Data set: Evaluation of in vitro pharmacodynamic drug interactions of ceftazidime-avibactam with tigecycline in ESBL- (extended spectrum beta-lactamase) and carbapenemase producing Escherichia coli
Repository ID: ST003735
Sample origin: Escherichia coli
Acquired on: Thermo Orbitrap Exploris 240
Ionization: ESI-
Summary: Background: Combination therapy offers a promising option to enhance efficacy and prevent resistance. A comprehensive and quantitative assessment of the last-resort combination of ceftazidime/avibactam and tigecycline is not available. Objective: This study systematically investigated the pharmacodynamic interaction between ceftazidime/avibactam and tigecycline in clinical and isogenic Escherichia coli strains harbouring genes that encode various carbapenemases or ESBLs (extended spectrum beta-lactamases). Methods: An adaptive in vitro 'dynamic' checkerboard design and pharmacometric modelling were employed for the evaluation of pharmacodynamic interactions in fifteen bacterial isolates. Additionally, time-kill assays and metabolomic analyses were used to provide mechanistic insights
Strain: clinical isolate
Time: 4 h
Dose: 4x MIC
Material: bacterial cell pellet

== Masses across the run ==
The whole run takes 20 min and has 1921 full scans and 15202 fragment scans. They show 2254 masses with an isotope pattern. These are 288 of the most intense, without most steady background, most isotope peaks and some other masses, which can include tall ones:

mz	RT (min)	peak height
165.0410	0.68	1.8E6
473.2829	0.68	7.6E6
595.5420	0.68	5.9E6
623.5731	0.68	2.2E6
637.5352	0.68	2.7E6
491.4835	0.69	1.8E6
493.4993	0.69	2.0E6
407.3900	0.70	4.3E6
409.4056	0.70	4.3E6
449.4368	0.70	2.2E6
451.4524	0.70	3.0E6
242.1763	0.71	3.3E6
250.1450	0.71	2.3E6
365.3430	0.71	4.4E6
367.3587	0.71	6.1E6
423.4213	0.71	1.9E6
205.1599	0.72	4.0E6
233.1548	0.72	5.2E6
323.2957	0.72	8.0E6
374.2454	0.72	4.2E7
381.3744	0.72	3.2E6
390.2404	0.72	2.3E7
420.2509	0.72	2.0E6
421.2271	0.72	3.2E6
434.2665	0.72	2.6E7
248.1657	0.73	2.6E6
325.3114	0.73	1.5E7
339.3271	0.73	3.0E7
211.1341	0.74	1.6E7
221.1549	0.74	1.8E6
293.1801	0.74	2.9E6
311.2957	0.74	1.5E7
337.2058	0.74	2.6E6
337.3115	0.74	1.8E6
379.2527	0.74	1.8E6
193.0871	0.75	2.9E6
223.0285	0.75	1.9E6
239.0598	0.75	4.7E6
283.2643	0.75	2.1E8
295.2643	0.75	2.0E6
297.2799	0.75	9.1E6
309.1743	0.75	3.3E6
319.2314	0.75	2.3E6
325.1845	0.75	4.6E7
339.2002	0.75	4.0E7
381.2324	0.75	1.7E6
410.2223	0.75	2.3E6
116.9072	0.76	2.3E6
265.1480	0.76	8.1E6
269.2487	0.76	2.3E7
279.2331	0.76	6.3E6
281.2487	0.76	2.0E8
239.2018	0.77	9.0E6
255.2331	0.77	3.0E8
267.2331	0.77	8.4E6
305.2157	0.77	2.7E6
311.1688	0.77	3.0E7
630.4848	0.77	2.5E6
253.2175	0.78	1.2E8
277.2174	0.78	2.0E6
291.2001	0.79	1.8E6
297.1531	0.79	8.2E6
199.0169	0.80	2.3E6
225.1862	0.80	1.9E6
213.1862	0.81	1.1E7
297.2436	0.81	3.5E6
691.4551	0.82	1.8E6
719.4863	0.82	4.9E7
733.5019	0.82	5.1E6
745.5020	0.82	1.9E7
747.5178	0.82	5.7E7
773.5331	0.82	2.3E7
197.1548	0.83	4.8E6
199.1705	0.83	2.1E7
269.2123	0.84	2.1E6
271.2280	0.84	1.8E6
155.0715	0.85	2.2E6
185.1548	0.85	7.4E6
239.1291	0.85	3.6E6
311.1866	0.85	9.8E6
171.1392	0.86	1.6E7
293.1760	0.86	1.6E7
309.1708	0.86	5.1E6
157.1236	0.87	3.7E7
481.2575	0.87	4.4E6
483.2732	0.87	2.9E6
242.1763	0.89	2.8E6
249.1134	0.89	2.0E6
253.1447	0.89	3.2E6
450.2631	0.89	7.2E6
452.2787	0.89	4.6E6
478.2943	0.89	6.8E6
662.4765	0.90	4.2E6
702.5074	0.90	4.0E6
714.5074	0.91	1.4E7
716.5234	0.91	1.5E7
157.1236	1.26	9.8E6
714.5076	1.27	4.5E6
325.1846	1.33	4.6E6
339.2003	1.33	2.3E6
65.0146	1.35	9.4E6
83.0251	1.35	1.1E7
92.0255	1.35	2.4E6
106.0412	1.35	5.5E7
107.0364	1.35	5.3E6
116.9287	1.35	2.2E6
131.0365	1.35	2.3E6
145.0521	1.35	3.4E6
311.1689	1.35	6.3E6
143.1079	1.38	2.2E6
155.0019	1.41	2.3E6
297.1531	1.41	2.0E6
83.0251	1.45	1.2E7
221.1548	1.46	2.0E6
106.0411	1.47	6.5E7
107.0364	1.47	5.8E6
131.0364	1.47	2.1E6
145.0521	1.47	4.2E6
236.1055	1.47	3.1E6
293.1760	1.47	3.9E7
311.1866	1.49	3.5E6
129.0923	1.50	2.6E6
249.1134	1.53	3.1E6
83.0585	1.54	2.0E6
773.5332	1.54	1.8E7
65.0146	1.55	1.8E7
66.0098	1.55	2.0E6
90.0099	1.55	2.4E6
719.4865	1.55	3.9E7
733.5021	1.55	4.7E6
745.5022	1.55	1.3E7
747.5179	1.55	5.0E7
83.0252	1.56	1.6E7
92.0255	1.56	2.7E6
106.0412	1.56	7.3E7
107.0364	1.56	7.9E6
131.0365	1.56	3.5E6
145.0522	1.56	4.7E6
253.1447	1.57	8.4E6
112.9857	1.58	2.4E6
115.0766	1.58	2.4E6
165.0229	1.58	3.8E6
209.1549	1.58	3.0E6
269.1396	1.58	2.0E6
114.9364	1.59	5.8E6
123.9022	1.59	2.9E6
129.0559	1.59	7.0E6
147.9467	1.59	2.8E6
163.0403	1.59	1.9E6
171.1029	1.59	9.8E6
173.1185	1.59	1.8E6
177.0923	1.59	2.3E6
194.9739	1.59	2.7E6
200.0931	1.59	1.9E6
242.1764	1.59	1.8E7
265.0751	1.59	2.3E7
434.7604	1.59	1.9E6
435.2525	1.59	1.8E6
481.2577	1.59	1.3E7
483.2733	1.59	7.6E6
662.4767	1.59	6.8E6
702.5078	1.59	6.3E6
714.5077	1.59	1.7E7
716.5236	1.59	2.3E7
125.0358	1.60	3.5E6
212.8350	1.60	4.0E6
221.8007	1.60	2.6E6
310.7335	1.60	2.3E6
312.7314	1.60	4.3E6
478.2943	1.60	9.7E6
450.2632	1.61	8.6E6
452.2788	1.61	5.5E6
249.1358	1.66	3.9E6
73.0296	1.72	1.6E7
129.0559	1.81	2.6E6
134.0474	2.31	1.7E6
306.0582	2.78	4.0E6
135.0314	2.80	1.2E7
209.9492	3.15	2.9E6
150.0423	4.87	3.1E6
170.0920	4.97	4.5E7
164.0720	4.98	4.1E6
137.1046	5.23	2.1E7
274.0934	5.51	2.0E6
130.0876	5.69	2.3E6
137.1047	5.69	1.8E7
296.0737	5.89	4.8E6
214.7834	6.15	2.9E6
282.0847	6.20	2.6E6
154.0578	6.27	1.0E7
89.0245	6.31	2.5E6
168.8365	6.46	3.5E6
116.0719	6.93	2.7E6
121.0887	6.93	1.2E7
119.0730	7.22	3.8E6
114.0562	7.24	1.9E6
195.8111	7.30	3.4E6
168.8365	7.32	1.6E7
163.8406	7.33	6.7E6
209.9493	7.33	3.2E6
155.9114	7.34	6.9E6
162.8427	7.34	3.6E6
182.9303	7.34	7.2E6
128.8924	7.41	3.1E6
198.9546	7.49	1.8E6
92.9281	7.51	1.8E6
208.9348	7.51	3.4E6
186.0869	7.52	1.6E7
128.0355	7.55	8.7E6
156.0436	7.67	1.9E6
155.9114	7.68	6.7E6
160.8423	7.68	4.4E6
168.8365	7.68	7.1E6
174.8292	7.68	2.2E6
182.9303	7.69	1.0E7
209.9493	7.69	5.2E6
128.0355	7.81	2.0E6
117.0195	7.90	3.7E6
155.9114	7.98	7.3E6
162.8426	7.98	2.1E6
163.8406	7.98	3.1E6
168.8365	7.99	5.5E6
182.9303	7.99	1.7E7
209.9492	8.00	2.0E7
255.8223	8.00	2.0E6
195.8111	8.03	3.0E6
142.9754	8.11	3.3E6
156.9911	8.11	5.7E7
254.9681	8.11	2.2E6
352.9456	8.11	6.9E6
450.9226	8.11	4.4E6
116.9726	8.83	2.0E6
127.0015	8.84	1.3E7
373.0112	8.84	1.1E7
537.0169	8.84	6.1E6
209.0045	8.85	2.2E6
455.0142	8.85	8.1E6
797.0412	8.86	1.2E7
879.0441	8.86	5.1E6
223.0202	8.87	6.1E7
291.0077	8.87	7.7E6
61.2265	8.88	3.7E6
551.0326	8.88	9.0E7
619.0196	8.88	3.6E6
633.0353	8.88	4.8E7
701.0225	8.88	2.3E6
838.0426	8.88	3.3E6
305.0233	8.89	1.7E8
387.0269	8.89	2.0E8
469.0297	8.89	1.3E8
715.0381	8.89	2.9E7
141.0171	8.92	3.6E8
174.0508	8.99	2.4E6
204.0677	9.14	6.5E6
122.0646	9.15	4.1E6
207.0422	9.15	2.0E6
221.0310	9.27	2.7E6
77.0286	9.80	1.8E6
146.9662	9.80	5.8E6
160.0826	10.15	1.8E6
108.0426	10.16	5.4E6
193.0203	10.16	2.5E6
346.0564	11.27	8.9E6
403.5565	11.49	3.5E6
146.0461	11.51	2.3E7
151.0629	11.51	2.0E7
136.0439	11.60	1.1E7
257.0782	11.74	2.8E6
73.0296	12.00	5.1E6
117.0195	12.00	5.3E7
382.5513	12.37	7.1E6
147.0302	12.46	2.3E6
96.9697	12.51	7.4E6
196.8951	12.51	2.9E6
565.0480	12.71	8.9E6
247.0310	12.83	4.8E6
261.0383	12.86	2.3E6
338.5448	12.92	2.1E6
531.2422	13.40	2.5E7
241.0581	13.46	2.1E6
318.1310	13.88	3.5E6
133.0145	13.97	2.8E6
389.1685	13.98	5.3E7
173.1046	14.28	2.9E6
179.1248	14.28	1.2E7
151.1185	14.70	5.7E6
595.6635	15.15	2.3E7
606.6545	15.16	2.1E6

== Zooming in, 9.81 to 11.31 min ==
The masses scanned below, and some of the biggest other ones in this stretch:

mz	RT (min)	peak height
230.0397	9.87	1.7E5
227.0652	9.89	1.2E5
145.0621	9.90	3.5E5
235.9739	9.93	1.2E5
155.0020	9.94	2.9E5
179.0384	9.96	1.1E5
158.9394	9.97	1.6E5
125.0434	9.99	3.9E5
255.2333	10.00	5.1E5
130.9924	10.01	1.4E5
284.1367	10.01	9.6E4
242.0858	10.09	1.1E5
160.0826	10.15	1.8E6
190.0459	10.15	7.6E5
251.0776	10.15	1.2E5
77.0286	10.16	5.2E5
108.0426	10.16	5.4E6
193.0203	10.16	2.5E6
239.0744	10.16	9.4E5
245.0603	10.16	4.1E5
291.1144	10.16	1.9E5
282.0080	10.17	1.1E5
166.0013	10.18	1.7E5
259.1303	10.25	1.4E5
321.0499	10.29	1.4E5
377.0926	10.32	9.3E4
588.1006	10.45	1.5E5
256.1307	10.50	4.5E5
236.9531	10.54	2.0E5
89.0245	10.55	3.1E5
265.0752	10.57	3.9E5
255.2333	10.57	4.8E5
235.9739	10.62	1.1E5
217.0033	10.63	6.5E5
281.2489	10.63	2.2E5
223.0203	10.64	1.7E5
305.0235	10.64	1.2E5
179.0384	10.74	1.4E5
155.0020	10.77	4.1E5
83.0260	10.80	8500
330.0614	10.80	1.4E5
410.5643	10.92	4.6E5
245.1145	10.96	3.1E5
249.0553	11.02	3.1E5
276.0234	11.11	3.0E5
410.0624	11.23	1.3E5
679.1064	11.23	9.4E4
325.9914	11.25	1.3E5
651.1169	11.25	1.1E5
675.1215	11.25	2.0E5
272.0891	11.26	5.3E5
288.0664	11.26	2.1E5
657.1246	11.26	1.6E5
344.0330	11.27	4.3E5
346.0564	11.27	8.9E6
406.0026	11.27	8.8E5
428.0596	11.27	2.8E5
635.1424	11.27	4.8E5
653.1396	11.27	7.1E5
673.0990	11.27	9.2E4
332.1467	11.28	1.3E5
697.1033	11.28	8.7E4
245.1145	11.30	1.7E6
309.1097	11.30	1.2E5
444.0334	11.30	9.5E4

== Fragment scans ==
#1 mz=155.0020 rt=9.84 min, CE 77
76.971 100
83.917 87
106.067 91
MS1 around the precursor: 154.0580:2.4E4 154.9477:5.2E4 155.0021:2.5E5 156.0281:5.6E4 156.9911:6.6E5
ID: Ion formula probably C3H7O5S-.

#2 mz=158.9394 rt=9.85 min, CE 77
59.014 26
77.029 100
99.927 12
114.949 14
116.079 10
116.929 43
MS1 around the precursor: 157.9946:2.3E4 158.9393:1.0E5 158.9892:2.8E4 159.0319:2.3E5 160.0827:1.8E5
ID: Likely inorganic or metal-containing ion. This scan alone may not settle the call. The spectrum may be mixed.

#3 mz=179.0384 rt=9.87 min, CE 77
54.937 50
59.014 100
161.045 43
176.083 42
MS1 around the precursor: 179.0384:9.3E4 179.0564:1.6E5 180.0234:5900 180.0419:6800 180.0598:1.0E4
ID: Likely formula C6H12O4S ([M-H]-, ion C6H11O4S-). Much of the strong signal is not assigned to this ion. The spectrum may be mixed.

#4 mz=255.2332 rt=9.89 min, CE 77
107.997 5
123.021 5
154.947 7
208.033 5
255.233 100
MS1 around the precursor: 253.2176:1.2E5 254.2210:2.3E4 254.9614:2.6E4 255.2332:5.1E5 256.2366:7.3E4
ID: The ion is C16H31O2-.

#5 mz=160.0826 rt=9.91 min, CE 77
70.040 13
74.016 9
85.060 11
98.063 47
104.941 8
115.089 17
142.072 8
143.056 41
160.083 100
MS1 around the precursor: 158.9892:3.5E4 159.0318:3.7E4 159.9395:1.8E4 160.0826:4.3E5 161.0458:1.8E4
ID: Precursor loses NH3 to 143.056, H2O to 142.072. No confident formula. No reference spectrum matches.

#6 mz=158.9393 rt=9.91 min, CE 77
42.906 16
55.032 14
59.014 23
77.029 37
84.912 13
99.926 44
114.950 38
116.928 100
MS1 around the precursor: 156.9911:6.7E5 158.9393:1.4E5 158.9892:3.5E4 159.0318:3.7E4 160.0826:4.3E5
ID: Likely inorganic or metal-containing ion.

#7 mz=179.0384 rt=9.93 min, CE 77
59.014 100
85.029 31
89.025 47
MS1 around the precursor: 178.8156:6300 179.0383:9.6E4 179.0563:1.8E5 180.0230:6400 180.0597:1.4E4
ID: Likely formula C6H12O4S ([M-H]-, ion C6H11O4S-). The spectrum may be mixed.
Fragment ions:
- 89.025: C3H5O3- loss of C3H6OS
- 85.029: C4H5O2- loss of C2H6O2S
- 59.014: C2H3O2-
Chance of each structure for C6H12O4S [M-H]-:
- CC(O)(C=S)C(O)C(O)CO: 0.14
- 3,4,5,6-tetrahydroxyhexane-2-thione, CC(=S)C(O)C(O)C(O)CO: 0.05
- 5-(2-sulfanylethyl)oxolane-2,3,4-triol, OC1OC(CCS)C(O)C1O: 0.03
- none of these: 0.78

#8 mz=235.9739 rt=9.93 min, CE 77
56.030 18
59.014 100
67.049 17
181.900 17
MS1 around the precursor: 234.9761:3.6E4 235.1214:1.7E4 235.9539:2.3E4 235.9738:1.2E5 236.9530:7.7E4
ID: Likely inorganic or metal-containing ion. This scan alone may not settle the call.

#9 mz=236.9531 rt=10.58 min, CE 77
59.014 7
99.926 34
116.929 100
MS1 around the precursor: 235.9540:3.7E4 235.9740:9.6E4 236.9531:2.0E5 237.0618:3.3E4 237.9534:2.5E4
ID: Likely inorganic or metal-containing ion. This scan alone may not settle the call.

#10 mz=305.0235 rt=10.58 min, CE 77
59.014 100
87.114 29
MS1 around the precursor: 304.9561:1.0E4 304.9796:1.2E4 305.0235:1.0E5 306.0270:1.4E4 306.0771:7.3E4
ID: Likely salt cluster ion: C8H12O8Na3-. This scan alone may not settle the call.

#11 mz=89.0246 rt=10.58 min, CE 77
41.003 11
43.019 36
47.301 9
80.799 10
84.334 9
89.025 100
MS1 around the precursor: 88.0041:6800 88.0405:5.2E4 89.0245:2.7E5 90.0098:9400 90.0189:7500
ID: The ion is C3H5O3-.
Fragment ions:
- 89.025: C3H5O3- (precursor)
- 43.019: C2H3O- loss of CH2O2
- 41.003: C2HO- loss of CH4O2

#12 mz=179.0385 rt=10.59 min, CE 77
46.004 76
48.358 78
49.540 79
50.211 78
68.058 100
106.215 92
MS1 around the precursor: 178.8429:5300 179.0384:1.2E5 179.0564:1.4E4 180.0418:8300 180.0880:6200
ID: Ion formula probably C6H11O4S-. This scan alone may not settle the call. Much of the strong signal is not assigned to this ion.

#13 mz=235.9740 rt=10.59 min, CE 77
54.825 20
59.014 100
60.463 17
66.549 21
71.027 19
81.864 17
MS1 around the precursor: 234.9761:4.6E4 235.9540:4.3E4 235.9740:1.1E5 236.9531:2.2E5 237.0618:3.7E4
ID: Likely inorganic or metal-containing ion. This scan alone may not settle the call.

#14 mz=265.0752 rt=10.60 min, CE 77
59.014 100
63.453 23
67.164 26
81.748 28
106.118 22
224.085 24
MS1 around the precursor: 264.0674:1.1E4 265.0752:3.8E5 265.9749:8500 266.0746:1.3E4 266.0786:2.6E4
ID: The ion is C10H17O6S-. This scan alone may not settle the call. Much of the strong signal is not assigned to this ion.

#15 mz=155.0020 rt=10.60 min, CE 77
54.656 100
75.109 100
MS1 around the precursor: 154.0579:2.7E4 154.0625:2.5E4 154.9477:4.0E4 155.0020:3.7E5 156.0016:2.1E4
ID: Ion formula probably C3H7O5S-. This scan alone may not settle the call.

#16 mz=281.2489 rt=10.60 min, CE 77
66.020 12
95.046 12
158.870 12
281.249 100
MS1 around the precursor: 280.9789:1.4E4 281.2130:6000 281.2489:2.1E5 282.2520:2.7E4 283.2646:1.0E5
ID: The ion is C18H33O2-.

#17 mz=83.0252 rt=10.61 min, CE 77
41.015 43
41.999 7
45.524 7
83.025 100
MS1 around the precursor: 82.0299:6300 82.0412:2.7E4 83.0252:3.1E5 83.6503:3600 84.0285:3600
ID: Likely formula C3H4N2O ([M-H]-, ion C3H3N2O-).
Fragment ions:
- 83.025: C3H3N2O- (precursor)
- 41.999: CNO- loss of C2H3N
Chance of each structure for C3H4N2O [M-H]-:
- N-cyanoacetamide, CC(=O)NC#N: 0.35
- none of these: 0.65

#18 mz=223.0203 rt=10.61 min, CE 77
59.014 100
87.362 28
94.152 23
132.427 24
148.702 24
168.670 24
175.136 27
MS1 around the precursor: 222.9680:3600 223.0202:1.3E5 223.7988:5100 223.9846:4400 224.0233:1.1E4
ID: Likely salt cluster ion: C6H9O6Na2-. This scan alone may not settle the call.

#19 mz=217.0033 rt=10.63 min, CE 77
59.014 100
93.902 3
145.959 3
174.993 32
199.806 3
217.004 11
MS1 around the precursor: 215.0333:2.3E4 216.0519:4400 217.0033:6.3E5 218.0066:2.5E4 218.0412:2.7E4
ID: Precursor loses C2H2O to 174.993. Candidate ion formulas, none certain: C4H11O6P2-, score 0.36. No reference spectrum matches.

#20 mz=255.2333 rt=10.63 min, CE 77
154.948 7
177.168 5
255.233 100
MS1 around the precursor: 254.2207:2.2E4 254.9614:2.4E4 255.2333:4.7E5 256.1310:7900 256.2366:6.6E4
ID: The ion is C16H31O2-. This scan alone may not settle the call.

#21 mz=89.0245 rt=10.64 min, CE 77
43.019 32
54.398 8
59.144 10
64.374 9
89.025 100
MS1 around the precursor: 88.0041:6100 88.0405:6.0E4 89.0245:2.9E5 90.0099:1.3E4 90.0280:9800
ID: The ion is C3H5O3-. This scan alone may not settle the call.
Fragment ions:
- 89.025: C3H5O3- (precursor)
- 43.019: C2H3O- loss of CH2O2

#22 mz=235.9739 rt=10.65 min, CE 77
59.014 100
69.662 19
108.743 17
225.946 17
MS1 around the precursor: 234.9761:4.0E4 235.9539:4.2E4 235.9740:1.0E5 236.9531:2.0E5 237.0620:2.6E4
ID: Likely inorganic or metal-containing ion. This scan alone may not settle the call.

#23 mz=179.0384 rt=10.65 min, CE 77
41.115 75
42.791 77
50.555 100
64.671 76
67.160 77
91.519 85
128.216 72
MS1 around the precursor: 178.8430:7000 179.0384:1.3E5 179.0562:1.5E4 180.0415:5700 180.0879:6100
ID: Ion formula probably C6H11O4S-. This scan alone may not settle the call. Much of the strong signal is not assigned to this ion.

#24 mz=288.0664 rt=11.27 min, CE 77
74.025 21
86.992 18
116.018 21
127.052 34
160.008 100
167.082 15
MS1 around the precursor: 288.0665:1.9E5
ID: Ion formula probably C10H14N3O5S-. This scan alone may not settle the call.
Fragment ions:
- 167.082: C8H11N2O2-
- 160.008: C5H6NO3S-
- 127.052: C5H7N2O2-
- 116.018: C4H6NOS-
- 86.992: C3H3OS-
- 74.025: C2H4NO2-

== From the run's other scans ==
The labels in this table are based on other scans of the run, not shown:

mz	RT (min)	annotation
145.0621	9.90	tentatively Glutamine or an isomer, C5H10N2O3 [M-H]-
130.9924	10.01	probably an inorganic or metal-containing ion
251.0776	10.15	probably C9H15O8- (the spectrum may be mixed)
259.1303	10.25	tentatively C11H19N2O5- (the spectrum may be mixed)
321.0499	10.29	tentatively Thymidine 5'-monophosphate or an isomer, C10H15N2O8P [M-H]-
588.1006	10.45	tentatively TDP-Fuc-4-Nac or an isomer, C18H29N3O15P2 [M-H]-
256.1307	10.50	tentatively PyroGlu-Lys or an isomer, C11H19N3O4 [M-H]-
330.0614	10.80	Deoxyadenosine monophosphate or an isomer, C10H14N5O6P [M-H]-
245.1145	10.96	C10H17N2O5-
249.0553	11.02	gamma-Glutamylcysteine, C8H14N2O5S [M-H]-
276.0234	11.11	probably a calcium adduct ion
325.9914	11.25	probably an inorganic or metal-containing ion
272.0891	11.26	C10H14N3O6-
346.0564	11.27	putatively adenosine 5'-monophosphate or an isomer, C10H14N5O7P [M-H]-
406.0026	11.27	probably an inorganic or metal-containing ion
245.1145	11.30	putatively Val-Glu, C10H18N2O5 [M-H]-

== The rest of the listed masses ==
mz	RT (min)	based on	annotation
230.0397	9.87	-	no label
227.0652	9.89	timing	probably [M-H+CH3COONa]- of the molecule that gives 145.0621 (tentatively Glutamine or an isomer)
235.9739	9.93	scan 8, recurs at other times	probably an inorganic or metal-containing ion (perhaps background, or a peak's tail)
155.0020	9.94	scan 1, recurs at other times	tentatively C3H7O5S- (perhaps background, or a peak's tail)
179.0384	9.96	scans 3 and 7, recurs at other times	probably C6H12O4S [M-H]- (the spectrum may be mixed) (perhaps background, or a peak's tail)
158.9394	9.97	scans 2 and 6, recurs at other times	probably an inorganic or metal-containing ion (perhaps background, or a peak's tail)
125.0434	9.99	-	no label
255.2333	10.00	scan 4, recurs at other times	probably C16H31O2- (perhaps background, or a peak's tail)
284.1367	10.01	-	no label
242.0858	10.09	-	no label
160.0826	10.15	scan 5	no label
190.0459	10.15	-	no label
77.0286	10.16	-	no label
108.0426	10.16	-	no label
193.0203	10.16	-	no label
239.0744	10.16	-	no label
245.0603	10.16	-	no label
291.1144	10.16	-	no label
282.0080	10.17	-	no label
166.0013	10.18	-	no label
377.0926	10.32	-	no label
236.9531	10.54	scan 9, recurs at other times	probably an inorganic or metal-containing ion (perhaps background, or a peak's tail)
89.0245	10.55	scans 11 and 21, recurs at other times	C3H5O3- (perhaps background, or a peak's tail)
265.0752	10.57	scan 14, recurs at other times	probably C10H17O6S- (the spectrum may be mixed) (perhaps background, or a peak's tail)
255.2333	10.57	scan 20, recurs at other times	probably C16H31O2- (perhaps background, or a peak's tail)
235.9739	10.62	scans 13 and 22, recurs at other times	probably an inorganic or metal-containing ion (perhaps background, or a peak's tail)
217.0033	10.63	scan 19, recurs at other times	no label (perhaps background, or a peak's tail)
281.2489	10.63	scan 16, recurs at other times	probably C18H33O2- (perhaps background, or a peak's tail)
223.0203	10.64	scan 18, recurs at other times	probably a salt cluster ion (perhaps background, or a peak's tail)
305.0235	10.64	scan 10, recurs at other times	probably a salt cluster ion (perhaps background, or a peak's tail)
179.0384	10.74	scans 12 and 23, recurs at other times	tentatively C6H11O4S- (the spectrum may be mixed) (perhaps background, or a peak's tail)
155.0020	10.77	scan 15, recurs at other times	tentatively C3H7O5S- (perhaps background, or a peak's tail)
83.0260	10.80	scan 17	probably C3H4N2O [M-H]-
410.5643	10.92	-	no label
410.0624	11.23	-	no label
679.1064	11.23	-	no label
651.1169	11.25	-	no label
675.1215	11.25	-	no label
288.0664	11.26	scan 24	tentatively C10H14N3O5S-
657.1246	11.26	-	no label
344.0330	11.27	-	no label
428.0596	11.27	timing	probably [M-H+CH3COONa]- of the molecule that gives 346.0564 (putatively adenosine 5'-monophosphate or an isomer)
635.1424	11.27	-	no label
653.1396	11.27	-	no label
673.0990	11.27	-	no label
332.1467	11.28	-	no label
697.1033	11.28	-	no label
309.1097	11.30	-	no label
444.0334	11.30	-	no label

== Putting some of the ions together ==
- At 9.90 min, 2 masses probably come from one molecule, tentatively Glutamine or an isomer (C5H10N2O3): 145.0621 [M-H]- and 227.0652 [M-H+CH3COONa]-.
- At 11.27 min, 2 masses probably come from one molecule, putatively adenosine 5'-monophosphate or an isomer (C10H14N5O7P): 346.0564 [M-H]- and 428.0596 [M-H+CH3COONa]-.